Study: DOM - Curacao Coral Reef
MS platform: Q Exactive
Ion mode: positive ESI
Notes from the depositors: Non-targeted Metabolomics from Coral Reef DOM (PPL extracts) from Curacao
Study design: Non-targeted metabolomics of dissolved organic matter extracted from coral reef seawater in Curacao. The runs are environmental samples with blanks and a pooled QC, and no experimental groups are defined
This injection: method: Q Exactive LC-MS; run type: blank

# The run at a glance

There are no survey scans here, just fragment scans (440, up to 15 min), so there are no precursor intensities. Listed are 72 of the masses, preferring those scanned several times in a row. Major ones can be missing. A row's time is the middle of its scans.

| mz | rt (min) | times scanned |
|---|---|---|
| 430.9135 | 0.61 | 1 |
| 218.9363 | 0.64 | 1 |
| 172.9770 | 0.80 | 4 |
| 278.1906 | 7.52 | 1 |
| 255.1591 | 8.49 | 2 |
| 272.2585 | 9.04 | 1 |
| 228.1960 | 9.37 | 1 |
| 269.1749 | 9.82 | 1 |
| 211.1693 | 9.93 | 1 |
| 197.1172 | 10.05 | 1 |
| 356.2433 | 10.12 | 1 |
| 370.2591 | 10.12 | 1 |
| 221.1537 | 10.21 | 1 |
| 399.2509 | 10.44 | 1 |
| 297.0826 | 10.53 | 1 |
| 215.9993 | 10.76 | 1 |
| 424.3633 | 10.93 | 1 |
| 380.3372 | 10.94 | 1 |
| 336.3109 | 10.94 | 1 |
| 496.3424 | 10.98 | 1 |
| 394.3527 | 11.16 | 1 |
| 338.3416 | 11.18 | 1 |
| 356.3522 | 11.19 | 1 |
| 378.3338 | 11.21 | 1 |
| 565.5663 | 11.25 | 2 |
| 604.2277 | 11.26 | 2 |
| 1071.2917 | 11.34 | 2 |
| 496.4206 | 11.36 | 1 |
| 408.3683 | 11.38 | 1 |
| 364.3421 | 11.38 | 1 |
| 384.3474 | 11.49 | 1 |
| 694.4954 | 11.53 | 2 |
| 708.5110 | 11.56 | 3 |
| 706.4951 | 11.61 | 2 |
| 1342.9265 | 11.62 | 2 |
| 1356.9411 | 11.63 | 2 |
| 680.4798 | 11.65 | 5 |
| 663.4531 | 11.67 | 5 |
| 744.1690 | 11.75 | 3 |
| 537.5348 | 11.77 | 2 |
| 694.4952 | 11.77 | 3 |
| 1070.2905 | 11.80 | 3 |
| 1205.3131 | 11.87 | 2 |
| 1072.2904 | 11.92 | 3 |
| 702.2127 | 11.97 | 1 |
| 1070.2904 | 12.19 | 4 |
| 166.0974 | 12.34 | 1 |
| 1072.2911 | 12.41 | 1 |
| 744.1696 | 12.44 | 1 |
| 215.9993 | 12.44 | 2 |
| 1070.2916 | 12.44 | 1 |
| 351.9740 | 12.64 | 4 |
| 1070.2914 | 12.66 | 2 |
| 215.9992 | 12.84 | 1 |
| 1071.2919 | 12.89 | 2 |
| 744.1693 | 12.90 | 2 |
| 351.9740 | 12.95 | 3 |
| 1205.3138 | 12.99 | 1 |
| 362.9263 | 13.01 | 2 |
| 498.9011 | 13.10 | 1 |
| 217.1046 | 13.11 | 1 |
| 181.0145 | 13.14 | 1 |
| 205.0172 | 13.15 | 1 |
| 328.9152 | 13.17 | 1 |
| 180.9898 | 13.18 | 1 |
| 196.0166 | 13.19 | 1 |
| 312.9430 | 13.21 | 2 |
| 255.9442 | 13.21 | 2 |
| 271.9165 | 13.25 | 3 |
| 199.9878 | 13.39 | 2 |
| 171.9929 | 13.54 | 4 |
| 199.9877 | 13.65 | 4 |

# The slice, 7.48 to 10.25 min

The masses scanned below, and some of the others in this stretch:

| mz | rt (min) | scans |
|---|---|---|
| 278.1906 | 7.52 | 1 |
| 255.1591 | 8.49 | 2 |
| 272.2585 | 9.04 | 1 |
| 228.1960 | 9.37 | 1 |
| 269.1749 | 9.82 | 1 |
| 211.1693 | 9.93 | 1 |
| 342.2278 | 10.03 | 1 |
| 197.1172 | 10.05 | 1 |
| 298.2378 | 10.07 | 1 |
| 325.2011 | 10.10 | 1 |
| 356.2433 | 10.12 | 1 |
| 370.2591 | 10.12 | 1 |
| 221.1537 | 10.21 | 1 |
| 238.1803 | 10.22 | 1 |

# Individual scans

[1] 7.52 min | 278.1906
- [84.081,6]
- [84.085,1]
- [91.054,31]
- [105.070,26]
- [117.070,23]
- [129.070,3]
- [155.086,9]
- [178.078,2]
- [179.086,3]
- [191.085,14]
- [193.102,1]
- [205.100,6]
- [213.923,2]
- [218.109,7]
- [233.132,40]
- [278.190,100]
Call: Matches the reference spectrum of Amitriptyline. Formula C20H23N, ion [M+H]+, structure CN(C)CCC=C1c2ccccc2CCc2ccccc21.
Assigned peaks:
84.081: C5H10N+
91.054: C7H7+ benzyl/tropylium
105.070: C8H9+
117.070: C9H9+
129.070: C10H9+
155.086: C12H11+
179.086: C14H11+ loss of C6H13N
191.085: C15H11+ loss of C5H13N
193.102: C15H13+ loss of C5H11N
205.100: C16H13+ (piece *C=C1c2ccccc2CCc2ccccc21)
218.109: C17H14+•
233.132: C18H17+ loss of C2H7N
278.190: C20H24N+ precursor

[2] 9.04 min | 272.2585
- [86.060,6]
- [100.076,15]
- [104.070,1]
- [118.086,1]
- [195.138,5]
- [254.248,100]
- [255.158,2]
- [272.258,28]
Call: Likely formula C16H33NO2 ([M+H]+, ion C16H34NO2+). Confidence 0.80.
Chance of each structure for C16H33NO2 [M+H]+:
CCCCCCCCCCCCN1CCOC(O)C1 (in silico): 11%
none of these: 89%
Assigned peaks:
86.060: C4H8NO+
100.076: C5H10NO+
254.248: C16H32NO+ loss of H2O
272.258: C16H34NO2+ precursor

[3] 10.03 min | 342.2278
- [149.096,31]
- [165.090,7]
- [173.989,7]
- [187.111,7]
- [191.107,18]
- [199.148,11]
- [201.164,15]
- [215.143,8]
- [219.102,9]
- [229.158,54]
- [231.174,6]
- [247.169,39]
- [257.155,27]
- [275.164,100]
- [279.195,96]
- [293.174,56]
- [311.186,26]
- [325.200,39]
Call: Likely formula C18H28O5 ([M+NH4]+, ion C18H32NO5+). Confidence 0.99.
Assigned peaks:
149.096: C10H13O+
165.090: C10H13O2+
187.111: C13H15O+
199.148: C15H19+
201.164: C15H21+
215.143: C15H19O+
229.158: C16H21O+
231.174: C16H23O+
247.169: C16H23O2+
257.155: C17H21O2+
275.164: C17H23O3+
279.195: C17H27O3+ loss of CH5NO2
293.174: C17H25O4+
311.186: C17H27O5+ loss of CH5N
325.200: C18H29O5+ loss of NH3

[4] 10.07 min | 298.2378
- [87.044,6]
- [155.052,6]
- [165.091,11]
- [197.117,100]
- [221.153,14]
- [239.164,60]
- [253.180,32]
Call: Ion formula probably C17H32NO3+. Confidence 0.83.
Assigned peaks:
87.044: C4H7O2+
197.117: C11H17O3+
221.153: C14H21O2+
239.164: C14H23O3+ loss of C3H9N
253.180: C15H25O3+ loss of C2H7N

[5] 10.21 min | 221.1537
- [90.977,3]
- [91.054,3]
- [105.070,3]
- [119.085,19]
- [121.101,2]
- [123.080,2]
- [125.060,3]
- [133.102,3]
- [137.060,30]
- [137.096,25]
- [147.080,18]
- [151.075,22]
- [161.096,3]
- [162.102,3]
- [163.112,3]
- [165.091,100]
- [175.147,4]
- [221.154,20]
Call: Tentatively 2,6-Di-tert-butyl-1,4-benzoquinone, CC(C)(C)C1=CC(=O)C=C(C(C)(C)C)C1=O (C14H20O2, [M+H]+). Confidence 0.64.
Chance of each structure for C14H20O2 [M+H]+:
2,6-Di-tert-butyl-1,4-benzoquinone, CC(C)(C)C1=CC(=O)C=C(C(C)(C)C)C1=O: 64%
CC(C)(C)C1=CC(=O)C(C(C)(C)C)=CC1=O: 7%
2,2,5,7,8-Pentamethyl-6-chromanol, Cc1c(C)c2c(c(C)c1O)CCC(C)(C)O2: 6%
2,6-di(butan-2-yl)cyclohexa-2,5-diene-1,4-dione, CCC(C)C1=CC(=O)C=C(C(C)CC)C1=O: 4%
none of these: 19%
Assigned peaks:
119.085: C9H11+
137.060: C8H9O2+ loss of C6H12
137.096: C9H13O+ loss of C5H8O
147.080: C10H11O+ loss of C4H10O
151.075: C9H11O2+ loss of C5H10
165.091: C10H13O2+ loss of C4H8
175.147: C13H19+ loss of CH2O2
221.154: C14H21O2+ precursor

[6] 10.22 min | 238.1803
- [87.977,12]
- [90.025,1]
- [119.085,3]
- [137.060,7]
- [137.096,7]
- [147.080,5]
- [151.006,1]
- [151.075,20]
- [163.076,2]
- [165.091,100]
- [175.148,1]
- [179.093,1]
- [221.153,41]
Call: Comes out with scan 5, and the two masses fit one molecule, C14H20O2, as [M+H]+ there and [M+NH4]+ here. So this ion is probably C14H24NO2+.
Assigned peaks:
137.060: C8H9O2+
137.096: C9H13O+
151.075: C9H11O2+ loss of C5H13N
165.091: C10H13O2+ loss of C4H11N
221.153: C14H21O2+ loss of NH3

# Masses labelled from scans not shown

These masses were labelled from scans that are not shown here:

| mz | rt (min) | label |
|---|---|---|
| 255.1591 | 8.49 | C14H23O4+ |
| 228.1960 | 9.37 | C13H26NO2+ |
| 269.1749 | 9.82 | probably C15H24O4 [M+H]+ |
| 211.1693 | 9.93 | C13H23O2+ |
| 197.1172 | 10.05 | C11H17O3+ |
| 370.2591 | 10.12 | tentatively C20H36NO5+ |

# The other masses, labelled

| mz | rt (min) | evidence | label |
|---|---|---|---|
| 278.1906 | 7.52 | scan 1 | putatively Amitriptyline, C20H23N [M+H]+ |
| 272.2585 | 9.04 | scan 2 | probably C16H33NO2 [M+H]+ |
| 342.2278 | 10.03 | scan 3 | probably C18H28O5 [M+NH4]+ |
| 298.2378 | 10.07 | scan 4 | tentatively C17H32NO3+ |
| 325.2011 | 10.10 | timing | probably [M+H]+ of the molecule that gives 342.2278 (C18H28O5) |
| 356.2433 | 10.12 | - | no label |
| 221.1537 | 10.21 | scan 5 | tentatively 2,6-Di-tert-butyl-1,4-benzoquinone, C14H20O2 [M+H]+, usually a lab contaminant |
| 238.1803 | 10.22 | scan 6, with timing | probably [M+NH4]+ of the molecule that gives 221.1537 (tentatively 2,6-Di-tert-butyl-1,4-benzoquinone), usually a lab contaminant |

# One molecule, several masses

- At 10.03 min, 2 masses probably come from one molecule, C18H28O5: 342.2278 [M+NH4]+ and 325.2011 [M+H]+.
- At 10.21 min, 2 masses probably come from one molecule, tentatively 2,6-Di-tert-butyl-1,4-benzoquinone (C14H20O2), usually a lab contaminant: 221.1537 [M+H]+ and 238.1803 [M+NH4]+.